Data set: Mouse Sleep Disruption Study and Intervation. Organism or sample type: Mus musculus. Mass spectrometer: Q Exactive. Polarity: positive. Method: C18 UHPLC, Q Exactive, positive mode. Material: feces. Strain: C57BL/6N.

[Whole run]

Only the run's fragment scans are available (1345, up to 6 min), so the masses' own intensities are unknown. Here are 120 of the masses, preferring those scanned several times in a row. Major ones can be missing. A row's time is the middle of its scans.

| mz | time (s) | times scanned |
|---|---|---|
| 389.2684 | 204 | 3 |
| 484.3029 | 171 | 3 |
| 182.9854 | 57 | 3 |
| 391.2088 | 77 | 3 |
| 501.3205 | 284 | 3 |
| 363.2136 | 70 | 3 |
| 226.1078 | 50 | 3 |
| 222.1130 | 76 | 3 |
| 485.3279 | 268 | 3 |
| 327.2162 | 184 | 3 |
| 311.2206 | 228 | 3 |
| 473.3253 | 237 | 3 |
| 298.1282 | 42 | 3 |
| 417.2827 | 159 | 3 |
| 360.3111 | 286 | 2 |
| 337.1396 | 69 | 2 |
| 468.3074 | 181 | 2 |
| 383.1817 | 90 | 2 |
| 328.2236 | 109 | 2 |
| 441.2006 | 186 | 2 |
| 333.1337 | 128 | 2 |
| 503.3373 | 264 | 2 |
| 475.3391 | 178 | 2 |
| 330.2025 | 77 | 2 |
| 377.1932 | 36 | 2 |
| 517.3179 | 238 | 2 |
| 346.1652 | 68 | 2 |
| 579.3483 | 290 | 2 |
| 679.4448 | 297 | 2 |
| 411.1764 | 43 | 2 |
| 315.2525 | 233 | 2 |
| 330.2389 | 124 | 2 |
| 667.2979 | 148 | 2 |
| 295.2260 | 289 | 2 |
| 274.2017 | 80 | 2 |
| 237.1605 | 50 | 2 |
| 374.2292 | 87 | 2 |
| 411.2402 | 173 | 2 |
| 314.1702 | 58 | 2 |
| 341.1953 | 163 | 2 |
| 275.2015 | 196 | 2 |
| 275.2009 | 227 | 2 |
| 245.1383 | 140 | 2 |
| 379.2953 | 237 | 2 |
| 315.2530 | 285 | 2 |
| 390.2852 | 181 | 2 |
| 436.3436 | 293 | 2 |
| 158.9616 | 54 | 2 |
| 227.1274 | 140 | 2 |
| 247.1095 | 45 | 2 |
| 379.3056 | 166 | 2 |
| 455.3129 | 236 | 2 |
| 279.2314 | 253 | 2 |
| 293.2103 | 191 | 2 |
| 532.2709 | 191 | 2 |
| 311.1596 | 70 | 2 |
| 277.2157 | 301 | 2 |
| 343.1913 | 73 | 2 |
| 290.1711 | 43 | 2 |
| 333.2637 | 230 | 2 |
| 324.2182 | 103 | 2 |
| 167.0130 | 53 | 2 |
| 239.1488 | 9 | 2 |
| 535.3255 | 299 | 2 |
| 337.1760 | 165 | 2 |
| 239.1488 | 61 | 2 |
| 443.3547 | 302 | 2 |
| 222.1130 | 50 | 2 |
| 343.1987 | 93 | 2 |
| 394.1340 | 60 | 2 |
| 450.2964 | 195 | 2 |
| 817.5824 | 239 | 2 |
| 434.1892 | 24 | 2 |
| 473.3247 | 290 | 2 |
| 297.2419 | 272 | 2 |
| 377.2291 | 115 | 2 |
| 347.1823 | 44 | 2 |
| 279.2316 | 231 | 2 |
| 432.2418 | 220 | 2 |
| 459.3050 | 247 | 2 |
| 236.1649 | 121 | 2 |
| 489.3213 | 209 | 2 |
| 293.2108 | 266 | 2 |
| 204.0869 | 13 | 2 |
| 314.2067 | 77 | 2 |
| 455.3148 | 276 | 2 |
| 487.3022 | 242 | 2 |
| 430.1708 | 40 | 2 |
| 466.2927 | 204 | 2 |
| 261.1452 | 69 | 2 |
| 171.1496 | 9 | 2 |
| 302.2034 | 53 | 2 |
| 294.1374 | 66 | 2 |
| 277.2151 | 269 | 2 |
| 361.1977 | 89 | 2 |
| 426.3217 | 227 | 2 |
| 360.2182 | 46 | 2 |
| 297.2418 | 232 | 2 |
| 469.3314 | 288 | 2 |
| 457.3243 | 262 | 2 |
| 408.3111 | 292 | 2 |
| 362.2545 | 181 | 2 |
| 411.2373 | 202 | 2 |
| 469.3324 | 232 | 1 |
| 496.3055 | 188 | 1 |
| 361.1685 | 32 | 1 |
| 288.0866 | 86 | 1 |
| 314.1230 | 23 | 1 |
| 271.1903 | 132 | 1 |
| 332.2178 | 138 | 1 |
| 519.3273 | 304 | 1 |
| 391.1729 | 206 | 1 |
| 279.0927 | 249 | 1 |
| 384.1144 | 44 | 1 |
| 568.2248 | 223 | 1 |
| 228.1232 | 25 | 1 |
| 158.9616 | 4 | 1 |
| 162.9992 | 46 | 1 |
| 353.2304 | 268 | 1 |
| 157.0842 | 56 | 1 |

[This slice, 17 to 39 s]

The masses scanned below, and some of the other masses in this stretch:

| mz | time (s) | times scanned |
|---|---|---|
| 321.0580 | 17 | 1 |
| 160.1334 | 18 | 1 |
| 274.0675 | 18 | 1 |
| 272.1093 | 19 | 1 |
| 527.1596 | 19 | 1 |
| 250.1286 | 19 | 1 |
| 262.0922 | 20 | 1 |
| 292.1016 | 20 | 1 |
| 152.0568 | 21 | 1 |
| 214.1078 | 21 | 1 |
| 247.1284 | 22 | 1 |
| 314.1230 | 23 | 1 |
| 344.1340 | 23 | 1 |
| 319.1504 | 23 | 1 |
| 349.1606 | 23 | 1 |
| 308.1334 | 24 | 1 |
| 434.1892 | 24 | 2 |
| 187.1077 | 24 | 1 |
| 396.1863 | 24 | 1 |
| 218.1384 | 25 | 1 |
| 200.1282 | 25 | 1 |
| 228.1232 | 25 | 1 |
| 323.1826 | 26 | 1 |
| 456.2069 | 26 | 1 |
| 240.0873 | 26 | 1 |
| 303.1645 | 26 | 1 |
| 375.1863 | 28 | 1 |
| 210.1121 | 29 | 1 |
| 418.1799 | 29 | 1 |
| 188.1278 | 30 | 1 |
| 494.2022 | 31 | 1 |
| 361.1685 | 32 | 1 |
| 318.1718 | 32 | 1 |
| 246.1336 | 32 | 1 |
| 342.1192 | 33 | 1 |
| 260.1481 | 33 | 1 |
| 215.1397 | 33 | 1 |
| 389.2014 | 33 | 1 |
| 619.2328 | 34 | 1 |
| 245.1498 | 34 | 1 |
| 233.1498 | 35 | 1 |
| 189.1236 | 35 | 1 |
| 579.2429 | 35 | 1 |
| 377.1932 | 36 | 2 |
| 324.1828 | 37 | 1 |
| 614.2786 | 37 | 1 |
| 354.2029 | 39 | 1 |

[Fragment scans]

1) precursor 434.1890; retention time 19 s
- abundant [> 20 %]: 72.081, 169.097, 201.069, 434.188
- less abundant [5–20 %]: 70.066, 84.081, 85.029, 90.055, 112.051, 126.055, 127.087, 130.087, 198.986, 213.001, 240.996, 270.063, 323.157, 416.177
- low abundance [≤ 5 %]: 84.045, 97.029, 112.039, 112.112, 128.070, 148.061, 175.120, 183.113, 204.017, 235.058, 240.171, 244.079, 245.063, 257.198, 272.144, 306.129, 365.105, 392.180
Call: Likely formula C17H31N5O4S2 ([M+H]+, ion C17H32N5O4S2+). This scan alone may not settle the call.
Peak formulas, by exact mass:
  434.188 C17H32N5O4S2+ precursor
  416.177 C17H30N5O3S2+ loss of H2O
  392.180 C15H30N5O3S2+ loss of C2H2O
  323.157 C12H27N4O2S2+
  306.129 C12H24N3O2S2+
  272.144 C12H22N3O2S+
  270.063 C12H16NO2S2+
  257.198 C12H25N4O2+
  240.171 C12H22N3O2+
  183.113 C9H15N2O2+
  175.120 C6H15N4O2+
  169.097 C8H13N2O2+
  148.061 C5H10NO4+
  130.087 C6H12NO2+
  128.070 C6H10NO2+
  127.087 C6H11N2O+
  126.055 C6H8NO2+
  112.112 C7H14N+
  112.051 C4H6N3O+
  112.039 C5H6NO2+
  97.029 C5H5O2+
  90.055 C3H8NO2+
  85.029 C4H5O2+
  84.081 C5H10N+
  84.045 C4H6NO+
  72.081 C4H10N+
  70.066 C4H8N+

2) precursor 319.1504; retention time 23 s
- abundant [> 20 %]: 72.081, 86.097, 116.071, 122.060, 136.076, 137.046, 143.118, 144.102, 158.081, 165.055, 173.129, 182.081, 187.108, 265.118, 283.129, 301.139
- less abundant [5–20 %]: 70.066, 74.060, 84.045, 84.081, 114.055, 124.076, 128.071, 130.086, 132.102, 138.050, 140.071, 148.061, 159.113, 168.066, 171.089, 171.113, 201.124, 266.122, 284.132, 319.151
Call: Likely formula C13H22N2O7 ([M+H]+, ion C13H23N2O7+). This scan alone may not settle the call.
Peak formulas, by exact mass:
  319.151 C13H23N2O7+ precursor
  301.139 C13H21N2O6+ loss of H2O
  283.129 C13H19N2O5+ loss of 2 H2O
  265.118 C13H17N2O4+ loss of 3 H2O
  201.124 C9H17N2O3+
  187.108 C8H15N2O3+
  182.081 C9H12NO3+
  173.129 C8H17N2O2+
  171.113 C8H15N2O2+
  168.066 C8H10NO3+
  165.055 C9H9O3+
  159.113 C7H15N2O2+
  158.081 C7H12NO3+
  148.061 C5H10NO4+
  144.102 C7H14NO2+
  143.118 C7H15N2O+
  140.071 C7H10NO2+
  136.076 C8H10NO+
  132.102 C6H14NO2+
  130.086 C6H12NO2+
  128.071 C6H10NO2+
  124.076 C7H10NO+
  122.060 C7H8NO+
  116.071 C5H10NO2+
  114.055 C5H8NO2+
  86.097 C5H12N+
  84.081 C5H10N+
  84.045 C4H6NO+
  74.060 C3H8NO+
  72.081 C4H10N+
  70.066 C4H8N+

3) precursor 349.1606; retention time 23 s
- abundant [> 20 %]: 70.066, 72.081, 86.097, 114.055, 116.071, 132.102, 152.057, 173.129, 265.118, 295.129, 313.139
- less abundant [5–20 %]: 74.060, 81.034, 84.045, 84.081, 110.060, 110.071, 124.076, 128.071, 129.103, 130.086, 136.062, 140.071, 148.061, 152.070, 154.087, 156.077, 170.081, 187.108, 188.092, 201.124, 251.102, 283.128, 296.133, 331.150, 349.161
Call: Likely formula C14H24N2O8 ([M+H]+, ion C14H25N2O8+).
Chance of each structure for C14H24N2O8 [M+H]+:
  CC(NCC(=O)C(O)C(O)C(O)CO)C(=O)N1CCCC1C(=O)O (in silico) (12%)
  other (88%)
Peak formulas, by exact mass:
  349.161 C14H25N2O8+ precursor
  331.150 C14H23N2O7+ loss of H2O
  313.139 C14H21N2O6+ loss of 2 H2O
  295.129 C14H19N2O5+ loss of 3 H2O
  283.128 C13H19N2O5+
  265.118 C13H17N2O4+
  251.102 C12H15N2O4+
  201.124 C9H17N2O3+
  188.092 C8H14NO4+
  187.108 C8H15N2O3+
  173.129 C8H17N2O2+
  170.081 C8H12NO3+
  154.087 C8H12NO2+
  152.070 C8H10NO2+
  148.061 C5H10NO4+
  140.071 C7H10NO2+
  132.102 C6H14NO2+
  130.086 C6H12NO2+
  129.103 C6H13N2O+
  128.071 C6H10NO2+
  124.076 C7H10NO+
  116.071 C5H10NO2+
  114.055 C5H8NO2+
  110.060 C6H8NO+
  86.097 C5H12N+
  84.081 C5H10N+
  84.045 C4H6NO+
  81.034 C5H5O+
  74.060 C3H8NO+
  72.081 C4H10N+
  70.066 C4H8N+

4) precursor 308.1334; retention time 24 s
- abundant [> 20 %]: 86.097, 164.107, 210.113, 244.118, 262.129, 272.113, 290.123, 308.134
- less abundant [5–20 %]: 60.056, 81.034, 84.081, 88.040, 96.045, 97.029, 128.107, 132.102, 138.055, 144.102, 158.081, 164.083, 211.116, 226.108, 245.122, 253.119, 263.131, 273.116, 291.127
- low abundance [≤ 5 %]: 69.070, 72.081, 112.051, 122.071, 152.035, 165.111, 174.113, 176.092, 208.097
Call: Likely formula C12H21NO8 ([M+H]+, ion C12H22NO8+).
Chance of each structure for C12H21NO8 [M+H]+:
  CC(C)CC(NC(=O)C1OC(O)C(O)C(O)C1O)C(=O)O (in silico) (14%)
  CCC(C)C(NC(=O)C1OC(O)C(O)C(O)C1O)C(=O)O (in silico) (3%)
  other (83%)
Peak formulas, by exact mass:
  308.134 C12H22NO8+ precursor
  290.123 C12H20NO7+ loss of H2O
  272.113 C12H18NO6+ loss of 2 H2O
  262.129 C11H20NO6+ loss of CH2O2
  244.118 C11H18NO5+ loss of CH2O2 + H2O
  226.108 C11H16NO4+
  210.113 C11H16NO3+
  208.097 C11H14NO3+
  174.113 C8H16NO3+
  164.107 C10H14NO+
  158.081 C7H12NO3+
  152.035 C7H6NO3+
  144.102 C7H14NO2+
  138.055 C7H8NO2+
  132.102 C6H14NO2+
  128.107 C7H14NO+
  97.029 C5H5O2+
  96.045 C5H6NO+
  88.040 C3H6NO2+
  86.097 C5H12N+
  84.081 C5H10N+
  81.034 C5H5O+
  72.081 C4H10N+
  69.070 C5H9+

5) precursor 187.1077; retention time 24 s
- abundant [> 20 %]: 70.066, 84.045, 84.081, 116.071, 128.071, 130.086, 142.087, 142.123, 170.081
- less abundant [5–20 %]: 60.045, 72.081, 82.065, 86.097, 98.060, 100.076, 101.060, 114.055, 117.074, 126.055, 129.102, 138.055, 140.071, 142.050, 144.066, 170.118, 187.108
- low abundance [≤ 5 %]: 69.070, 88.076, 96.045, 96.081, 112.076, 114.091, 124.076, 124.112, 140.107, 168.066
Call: The ion is C8H15N2O3+.
Peak formulas, by exact mass:
  187.108 C8H15N2O3+ precursor
  170.081 C8H12NO3+ loss of NH3
  144.066 C6H10NO3+ loss of C2H5N
  142.087 C7H12NO2+ loss of CH3NO
  142.050 C6H8NO3+ loss of C2H7N
  140.071 C7H10NO2+ loss of CH5NO
  138.055 C7H8NO2+
  130.086 C6H12NO2+ loss of C2H3NO
  129.102 C6H13N2O+ loss of C2H2O2
  128.071 C6H10NO2+ loss of C2H5NO
  126.055 C6H8NO2+ loss of C2H7NO
  124.076 C7H10NO+ loss of CH5NO2
  116.071 C5H10NO2+ loss of C3H5NO
  114.091 C6H12NO+ loss of C2H3NO2
  114.055 C5H8NO2+ loss of C3H7NO
  112.076 C6H10NO+ loss of C2H5NO2
  101.060 C5H9O2+ loss of C3H6N2O
  100.076 C5H10NO+ loss of C3H5NO2
  98.060 C5H8NO+ loss of C3H7NO2
  96.081 C6H10N+ loss of C2H5NO3
  96.045 C5H6NO+ loss of C3H9NO2
  88.076 C4H10NO+ loss of C4H5NO2
  86.097 C5H12N+
  84.081 C5H10N+
  84.045 C4H6NO+
  82.065 C5H8N+
  72.081 C4H10N+
  70.066 C4H8N+
  69.070 C5H9+
  60.045 C2H6NO+

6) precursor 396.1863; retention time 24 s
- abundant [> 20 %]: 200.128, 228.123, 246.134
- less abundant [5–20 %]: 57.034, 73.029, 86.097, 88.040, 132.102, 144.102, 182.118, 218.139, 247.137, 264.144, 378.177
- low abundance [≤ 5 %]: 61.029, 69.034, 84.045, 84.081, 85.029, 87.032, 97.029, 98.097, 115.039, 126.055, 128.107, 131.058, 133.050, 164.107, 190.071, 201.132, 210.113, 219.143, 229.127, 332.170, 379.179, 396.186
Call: Best ion formula, uncertain: C16H30NO10+.
Peak formulas, by exact mass:
  396.186 C16H30NO10+ precursor
  378.177 C16H28NO9+ loss of H2O
  332.170 C15H26NO7+ loss of CH2O2 + H2O
  264.144 C11H22NO6+
  246.134 C11H20NO5+
  228.123 C11H18NO4+
  218.139 C10H20NO4+
  210.113 C11H16NO3+
  200.128 C10H18NO3+
  182.118 C10H16NO2+
  144.102 C7H14NO2+
  132.102 C6H14NO2+
  115.039 C5H7O3+
  88.040 C3H6NO2+
  86.097 C5H12N+
  73.029 C3H5O2+
  57.034 C3H5O+

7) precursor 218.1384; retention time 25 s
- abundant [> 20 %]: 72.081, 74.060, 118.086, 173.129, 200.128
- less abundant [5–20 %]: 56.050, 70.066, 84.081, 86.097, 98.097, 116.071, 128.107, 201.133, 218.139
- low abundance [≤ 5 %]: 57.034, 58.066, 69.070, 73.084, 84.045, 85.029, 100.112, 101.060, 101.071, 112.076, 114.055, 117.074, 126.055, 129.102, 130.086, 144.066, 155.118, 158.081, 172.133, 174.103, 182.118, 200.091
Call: The ion is C10H20NO4+.
Peak formulas, by exact mass:
  218.139 C10H20NO4+ precursor
  200.128 C10H18NO3+ loss of H2O
  128.107 C7H14NO+ loss of C3H6O3
  118.086 C5H12NO2+
  116.071 C5H10NO2+
  98.097 C6H12N+
  86.097 C5H12N+
  84.081 C5H10N+
  84.045 C4H6NO+
  74.060 C3H8NO+
  72.081 C4H10N+
  70.066 C4H8N+
  56.050 C3H6N+

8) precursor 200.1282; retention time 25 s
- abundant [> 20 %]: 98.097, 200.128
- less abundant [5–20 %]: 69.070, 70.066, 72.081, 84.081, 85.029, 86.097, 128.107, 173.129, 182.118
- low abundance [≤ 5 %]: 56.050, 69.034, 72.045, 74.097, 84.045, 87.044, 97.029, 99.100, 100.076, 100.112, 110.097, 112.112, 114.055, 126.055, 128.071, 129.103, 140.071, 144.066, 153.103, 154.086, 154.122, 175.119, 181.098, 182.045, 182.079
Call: The ion is C10H18NO3+.
Peak formulas, by exact mass:
  200.128 C10H18NO3+ precursor
  182.118 C10H16NO2+ loss of H2O
  154.122 C9H16NO+ loss of CH2O2
  154.086 C8H12NO2+ loss of C2H6O
  144.066 C6H10NO3+ loss of C4H8
  140.071 C7H10NO2+ loss of C3H8O
  128.107 C7H14NO+ loss of C3H4O2
  128.071 C6H10NO2+ loss of C4H8O
  126.055 C6H8NO2+ loss of C4H10O
  114.055 C5H8NO2+ loss of C5H10O
  112.112 C7H14N+ loss of C3H4O3
  110.097 C7H12N+ loss of C3H6O3
  100.112 C6H14N+
  100.076 C5H10NO+
  98.097 C6H12N+
  97.029 C5H5O2+
  87.044 C4H7O2+
  86.097 C5H12N+
  85.029 C4H5O2+
  84.081 C5H10N+
  84.045 C4H6NO+
  74.097 C4H12N+
  72.081 C4H10N+
  72.045 C3H6NO+
  70.066 C4H8N+
  69.070 C5H9+
  69.034 C4H5O+
  56.050 C3H6N+

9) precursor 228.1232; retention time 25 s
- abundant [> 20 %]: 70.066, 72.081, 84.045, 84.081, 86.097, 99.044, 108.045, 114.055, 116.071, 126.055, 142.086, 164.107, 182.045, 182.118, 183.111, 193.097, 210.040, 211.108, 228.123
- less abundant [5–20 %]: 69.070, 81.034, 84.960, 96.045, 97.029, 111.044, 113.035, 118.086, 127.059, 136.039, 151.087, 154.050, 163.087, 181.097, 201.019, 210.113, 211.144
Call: Best ion formula, uncertain: C11H18NO4+.
Peak formulas, by exact mass:
  228.123 C11H18NO4+ precursor
  210.113 C11H16NO3+ loss of H2O
  182.118 C10H16NO2+ loss of CH2O2
  164.107 C10H14NO+ loss of CH2O2 + H2O
  154.050 C7H8NO3+ loss of C4H10O
  142.086 C7H12NO2+ loss of C4H6O2
  126.055 C6H8NO2+
  118.086 C5H12NO2+
  116.071 C5H10NO2+
  114.055 C5H8NO2+
  111.044 C6H7O2+
  108.045 C6H6NO+
  99.044 C5H7O2+
  97.029 C5H5O2+
  96.045 C5H6NO+
  86.097 C5H12N+
  84.081 C5H10N+
  84.045 C4H6NO+
  81.034 C5H5O+
  72.081 C4H10N+
  70.066 C4H8N+
  69.070 C5H9+

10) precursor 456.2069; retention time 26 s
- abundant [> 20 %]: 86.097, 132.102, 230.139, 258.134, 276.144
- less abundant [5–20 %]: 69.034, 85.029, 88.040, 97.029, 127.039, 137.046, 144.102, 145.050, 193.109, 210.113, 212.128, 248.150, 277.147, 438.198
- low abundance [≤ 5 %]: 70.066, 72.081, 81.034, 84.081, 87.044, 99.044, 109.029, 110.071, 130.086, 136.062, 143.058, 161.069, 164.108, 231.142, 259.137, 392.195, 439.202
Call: The ion is C18H34NO12+.
Peak formulas, by exact mass:
  438.198 C18H32NO11+ loss of H2O
  276.144 C12H22NO6+
  258.134 C12H20NO5+
  248.150 C11H22NO5+
  230.139 C11H20NO4+
  212.128 C11H18NO3+
  210.113 C11H16NO3+
  164.108 C10H14NO+
  145.050 C6H9O4+
  144.102 C7H14NO2+
  132.102 C6H14NO2+
  127.039 C6H7O3+
  97.029 C5H5O2+
  88.040 C3H6NO2+
  86.097 C5H12N+
  85.029 C4H5O2+
  84.081 C5H10N+
  81.034 C5H5O+
  69.034 C4H5O+

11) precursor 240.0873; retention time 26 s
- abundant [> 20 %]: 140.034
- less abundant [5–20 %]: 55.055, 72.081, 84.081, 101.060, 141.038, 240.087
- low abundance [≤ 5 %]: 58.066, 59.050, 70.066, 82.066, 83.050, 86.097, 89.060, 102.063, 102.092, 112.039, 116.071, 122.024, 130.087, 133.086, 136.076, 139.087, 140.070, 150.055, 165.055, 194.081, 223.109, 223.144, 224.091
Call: The ion is C11H14NO5+.
Peak formulas, by exact mass:
  240.087 C11H14NO5+ precursor
  140.034 C6H6NO3+
  112.039 C5H6NO2+
  101.060 C5H9O2+
  84.081 C5H10N+
  72.081 C4H10N+
  58.066 C3H8N+
  55.055 C4H7+

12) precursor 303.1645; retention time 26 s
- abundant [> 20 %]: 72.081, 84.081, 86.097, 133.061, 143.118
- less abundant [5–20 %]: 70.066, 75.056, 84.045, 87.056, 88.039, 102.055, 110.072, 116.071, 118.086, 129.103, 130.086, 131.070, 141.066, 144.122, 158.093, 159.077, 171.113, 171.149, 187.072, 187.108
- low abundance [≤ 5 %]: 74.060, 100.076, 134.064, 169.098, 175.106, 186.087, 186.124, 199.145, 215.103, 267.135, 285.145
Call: Likely formula C12H22N4O5 ([M+H]+, ion C12H23N4O5+).
Peak formulas, by exact mass:
  215.103 C9H15N2O4+ loss of C3H8N2O
  187.108 C8H15N2O3+
  187.072 C7H11N2O4+
  186.124 C8H16N3O2+
  186.087 C7H12N3O3+
  171.149 C9H19N2O+
  171.113 C8H15N2O2+
  159.077 C6H11N2O3+
  158.093 C6H12N3O2+
  143.118 C7H15N2O+
  141.066 C6H9N2O2+
  133.061 C4H9N2O3+
  131.070 C6H11O3+
  130.086 C6H12NO2+
  129.103 C6H13N2O+
  118.086 C5H12NO2+
  116.071 C5H10NO2+
  110.072 C5H8N3+
  102.055 C4H8NO2+
  100.076 C5H10NO+
  88.039 C3H6NO2+
  87.056 C3H7N2O+
  86.097 C5H12N+
  84.081 C5H10N+
  84.045 C4H6NO+
  75.056 C2H7N2O+
  72.081 C4H10N+
  70.066 C4H8N+

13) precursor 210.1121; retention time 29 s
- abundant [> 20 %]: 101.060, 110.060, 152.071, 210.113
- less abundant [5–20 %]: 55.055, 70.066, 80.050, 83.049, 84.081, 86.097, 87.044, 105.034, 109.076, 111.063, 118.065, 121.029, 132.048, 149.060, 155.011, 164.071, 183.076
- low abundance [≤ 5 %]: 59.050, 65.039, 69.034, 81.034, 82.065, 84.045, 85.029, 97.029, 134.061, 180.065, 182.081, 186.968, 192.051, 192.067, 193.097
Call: The ion is C11H16NO3+.
Chance of each structure for C11H15NO3 [M+H]+:
  5-(4-methyl-2-oxo-1-pyridinyl)pentanoic acid, Cc1ccn(CCCCC(=O)O)c(=O)c1 (6%)
  5-(3-methyl-2-oxo-1-pyridinyl)pentanoic acid, Cc1cccn(CCCCC(=O)O)c1=O (4%)
  other (90%)
Peak formulas, by exact mass:
  210.113 C11H16NO3+ precursor
  182.081 C9H12NO3+ loss of C2H4
  164.071 C9H10NO2+ loss of C2H6O
  152.071 C8H10NO2+ loss of C3H6O
  149.060 C9H9O2+ loss of C2H7NO
  134.061 C8H8NO+ loss of C3H8O2
  121.029 C7H5O2+ loss of C4H11NO
  118.065 C8H8N+ loss of C3H8O3
  110.060 C6H8NO+
  105.034 C7H5O+
  101.060 C5H9O2+
  87.044 C4H7O2+
  86.097 C5H12N+
  84.081 C5H10N+
  84.045 C4H6NO+
  83.049 C5H7O+
  81.034 C5H5O+
  80.050 C5H6N+
  70.066 C4H8N+
  59.050 C3H7O+
  55.055 C4H7+

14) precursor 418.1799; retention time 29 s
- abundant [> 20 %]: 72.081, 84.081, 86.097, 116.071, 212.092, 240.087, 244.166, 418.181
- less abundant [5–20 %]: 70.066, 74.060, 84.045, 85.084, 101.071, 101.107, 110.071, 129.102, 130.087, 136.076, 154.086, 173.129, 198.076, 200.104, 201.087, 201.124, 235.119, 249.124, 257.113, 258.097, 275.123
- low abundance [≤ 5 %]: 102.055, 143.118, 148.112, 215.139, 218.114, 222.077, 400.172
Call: Likely formula C17H27N3O9 ([M+H]+, ion C17H28N3O9+).
Peak formulas, by exact mass:
  418.181 C17H28N3O9+ precursor
  400.172 C17H26N3O8+ loss of H2O
  275.123 C11H19N2O6+
  258.097 C11H16NO6+
  257.113 C11H17N2O5+
  249.124 C13H17N2O3+
  244.166 C11H22N3O3+
  240.087 C11H14NO5+
  235.119 C10H19O6+
  222.077 C11H12NO4+
  218.114 C8H16N3O4+
  215.139 C10H19N2O3+
  212.092 C10H14NO4+
  201.124 C9H17N2O3+
  201.087 C8H13N2O4+
  200.104 C8H14N3O3+
  198.076 C9H12NO4+
  173.129 C8H17N2O2+
  154.086 C8H12NO2+
  148.112 C10H14N+
  143.118 C7H15N2O+
  136.076 C8H10NO+
  130.087 C6H12NO2+
  129.102 C6H13N2O+
  116.071 C5H10NO2+
  110.071 C5H8N3+
  102.055 C4H8NO2+
  101.107 C5H13N2+
  101.071 C4H9N2O+
  86.097 C5H12N+
  84.081 C5H10N+
  84.045 C4H6NO+
  74.060 C3H8NO+
  72.081 C4H10N+
  70.066 C4H8N+

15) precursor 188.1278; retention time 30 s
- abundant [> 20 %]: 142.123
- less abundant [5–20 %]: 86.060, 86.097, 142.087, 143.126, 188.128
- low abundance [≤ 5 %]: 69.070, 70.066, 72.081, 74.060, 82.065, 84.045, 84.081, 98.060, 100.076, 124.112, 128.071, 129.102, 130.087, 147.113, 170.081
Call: Likely formula C9H17NO3 ([M+H]+, ion C9H18NO3+).
Chance of each structure for C9H17NO3 [M+H]+:
  4-methyl-2-(propanoylamino)pentanoic acid, CCC(=O)NC(CC(C)C)C(=O)O (5%)
  4-methyl-2-(2-oxopropylamino)pentanoic acid, CC(=O)CNC(CC(C)C)C(=O)O (5%)
  3-methyl-2-(propanoylamino)pentanoic acid, CCC(=O)NC(C(=O)O)C(C)CC (in silico) (4%)
  other (86%)
Peak formulas, by exact mass:
  188.128 C9H18NO3+ precursor
  142.123 C8H16NO+ loss of CH2O2
  142.087 C7H12NO2+ loss of C2H6O
  98.060 C5H8NO+ loss of C4H10O2
  86.097 C5H12N+
  86.060 C4H8NO+

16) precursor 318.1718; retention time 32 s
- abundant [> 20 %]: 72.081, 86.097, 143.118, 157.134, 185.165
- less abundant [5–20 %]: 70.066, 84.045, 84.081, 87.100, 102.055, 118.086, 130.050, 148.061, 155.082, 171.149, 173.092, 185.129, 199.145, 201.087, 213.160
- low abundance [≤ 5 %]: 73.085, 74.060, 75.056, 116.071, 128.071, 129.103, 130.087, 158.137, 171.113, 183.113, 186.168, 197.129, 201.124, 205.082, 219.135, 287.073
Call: By mass alone: 130.050 C5H8NO3+, 118.086 C5H12NO2+, 102.055 C4H8NO2+, 86.097 C5H12N+, 84.081 C5H10N+, 84.045 C4H6NO+, 72.081 C4H10N+, 70.066 C4H8N+. Commonly read as 86.097 (leucine or isoleucine immonium), though other structures fit.

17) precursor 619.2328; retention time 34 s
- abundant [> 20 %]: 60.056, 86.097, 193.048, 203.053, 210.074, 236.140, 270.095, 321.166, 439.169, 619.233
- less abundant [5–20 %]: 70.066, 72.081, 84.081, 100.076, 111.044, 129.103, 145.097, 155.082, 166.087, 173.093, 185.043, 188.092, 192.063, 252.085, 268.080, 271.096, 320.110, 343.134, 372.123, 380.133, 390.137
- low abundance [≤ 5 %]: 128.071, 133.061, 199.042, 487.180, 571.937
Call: Precursor loses C6H12O6 to 439.169. By mass alone: 166.087 C9H12NO2+, 145.097 C6H13N2O2+, 129.103 C6H13N2O+, 100.076 C5H10NO+, 86.097 C5H12N+, 84.081 C5H10N+, 72.081 C4H10N+, 70.066 C4H8N+. Commonly read as 86.097 (leucine or isoleucine immonium), though other structures fit.

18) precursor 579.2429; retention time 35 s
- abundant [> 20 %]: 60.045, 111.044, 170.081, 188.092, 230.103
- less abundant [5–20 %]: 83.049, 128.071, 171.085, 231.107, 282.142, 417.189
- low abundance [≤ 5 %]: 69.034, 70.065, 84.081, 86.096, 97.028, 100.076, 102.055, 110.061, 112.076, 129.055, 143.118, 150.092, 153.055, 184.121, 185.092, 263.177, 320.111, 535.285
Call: By mass alone: 170.081 C8H12NO3+, 128.071 C6H10NO2+, 111.044 C6H7O2+, 83.049 C5H7O+, 60.045 C2H6NO+.

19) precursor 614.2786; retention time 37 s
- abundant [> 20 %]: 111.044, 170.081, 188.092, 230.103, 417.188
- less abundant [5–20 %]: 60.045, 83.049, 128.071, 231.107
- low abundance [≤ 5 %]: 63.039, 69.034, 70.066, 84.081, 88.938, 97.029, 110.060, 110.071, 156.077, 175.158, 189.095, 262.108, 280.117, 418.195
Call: Tentative formulas, best first: C33H44NO8S+ 0.51. The first would be C33H43NO8S as [M+H]+. If C33H44NO8S+: fragments: 417.188 C27H29O2S+, 230.103 C10H16NO5+, 188.092 C8H14NO4+, 170.081 C8H12NO3+, 128.071 C6H10NO2+, 111.044 C6H7O2+, 83.049 C5H7O+, 60.045 C2H6NO+.

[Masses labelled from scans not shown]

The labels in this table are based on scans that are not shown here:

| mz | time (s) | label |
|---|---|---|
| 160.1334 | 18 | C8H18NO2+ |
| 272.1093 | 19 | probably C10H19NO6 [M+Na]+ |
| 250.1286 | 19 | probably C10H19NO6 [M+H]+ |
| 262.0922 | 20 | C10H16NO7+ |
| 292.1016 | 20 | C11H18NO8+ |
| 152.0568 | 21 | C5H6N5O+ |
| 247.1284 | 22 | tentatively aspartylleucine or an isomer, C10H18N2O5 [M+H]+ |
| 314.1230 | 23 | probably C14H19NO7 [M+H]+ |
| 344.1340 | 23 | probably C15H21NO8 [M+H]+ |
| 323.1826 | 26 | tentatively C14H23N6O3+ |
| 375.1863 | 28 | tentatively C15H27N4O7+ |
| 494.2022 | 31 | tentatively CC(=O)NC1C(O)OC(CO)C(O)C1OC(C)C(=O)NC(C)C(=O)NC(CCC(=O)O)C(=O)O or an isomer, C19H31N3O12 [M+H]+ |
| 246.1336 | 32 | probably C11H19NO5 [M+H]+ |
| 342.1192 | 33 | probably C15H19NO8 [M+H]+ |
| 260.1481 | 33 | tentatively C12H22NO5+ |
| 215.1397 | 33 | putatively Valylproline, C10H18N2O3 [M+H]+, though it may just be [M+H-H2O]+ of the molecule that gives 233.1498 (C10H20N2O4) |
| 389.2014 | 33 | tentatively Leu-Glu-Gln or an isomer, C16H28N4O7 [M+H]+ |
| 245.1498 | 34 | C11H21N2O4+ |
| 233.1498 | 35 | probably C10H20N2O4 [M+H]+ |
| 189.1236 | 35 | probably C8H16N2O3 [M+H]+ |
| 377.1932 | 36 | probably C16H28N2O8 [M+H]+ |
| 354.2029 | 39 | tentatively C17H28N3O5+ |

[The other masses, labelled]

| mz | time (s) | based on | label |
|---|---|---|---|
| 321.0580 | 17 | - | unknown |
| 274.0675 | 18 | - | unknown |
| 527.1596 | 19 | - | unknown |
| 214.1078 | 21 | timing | probably [M+H-2H2O]+ of the molecule that gives 250.1286 (C10H19NO6) |
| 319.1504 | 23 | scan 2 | probably C13H22N2O7 [M+H]+ |
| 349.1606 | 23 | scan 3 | probably C14H24N2O8 [M+H]+ |
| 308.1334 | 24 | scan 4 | probably C12H21NO8 [M+H]+ |
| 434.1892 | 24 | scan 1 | probably C17H31N5O4S2 [M+H]+ |
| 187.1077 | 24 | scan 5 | C8H15N2O3+ |
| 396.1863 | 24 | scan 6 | tentatively C16H30NO10+ |
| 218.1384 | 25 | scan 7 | C10H20NO4+ |
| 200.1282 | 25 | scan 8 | C10H18NO3+ |
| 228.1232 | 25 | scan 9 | tentatively C11H18NO4+ |
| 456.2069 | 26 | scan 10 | C18H34NO12+ |
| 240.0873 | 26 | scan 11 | C11H14NO5+ |
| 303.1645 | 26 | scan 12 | probably C12H22N4O5 [M+H]+ |
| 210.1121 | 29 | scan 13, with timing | probably [M+H-2H2O]+ of the molecule that gives 246.1336 (C11H19NO5) |
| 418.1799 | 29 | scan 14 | probably C17H27N3O9 [M+H]+ |
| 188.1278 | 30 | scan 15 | probably C9H17NO3 [M+H]+ |
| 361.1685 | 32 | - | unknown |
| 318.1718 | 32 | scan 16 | unknown |
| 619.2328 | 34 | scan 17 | unknown |
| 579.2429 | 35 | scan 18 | unknown |
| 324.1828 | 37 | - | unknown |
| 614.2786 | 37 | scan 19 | unknown |

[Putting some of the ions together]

- At 19 s, 2 masses probably come from one molecule, C10H19NO6: 250.1286 [M+H]+ and 214.1078 [M+H-2H2O]+.
- At 32 s, 2 masses probably come from one molecule, C11H19NO5: 246.1336 [M+H]+ and 210.1121 [M+H-2H2O]+.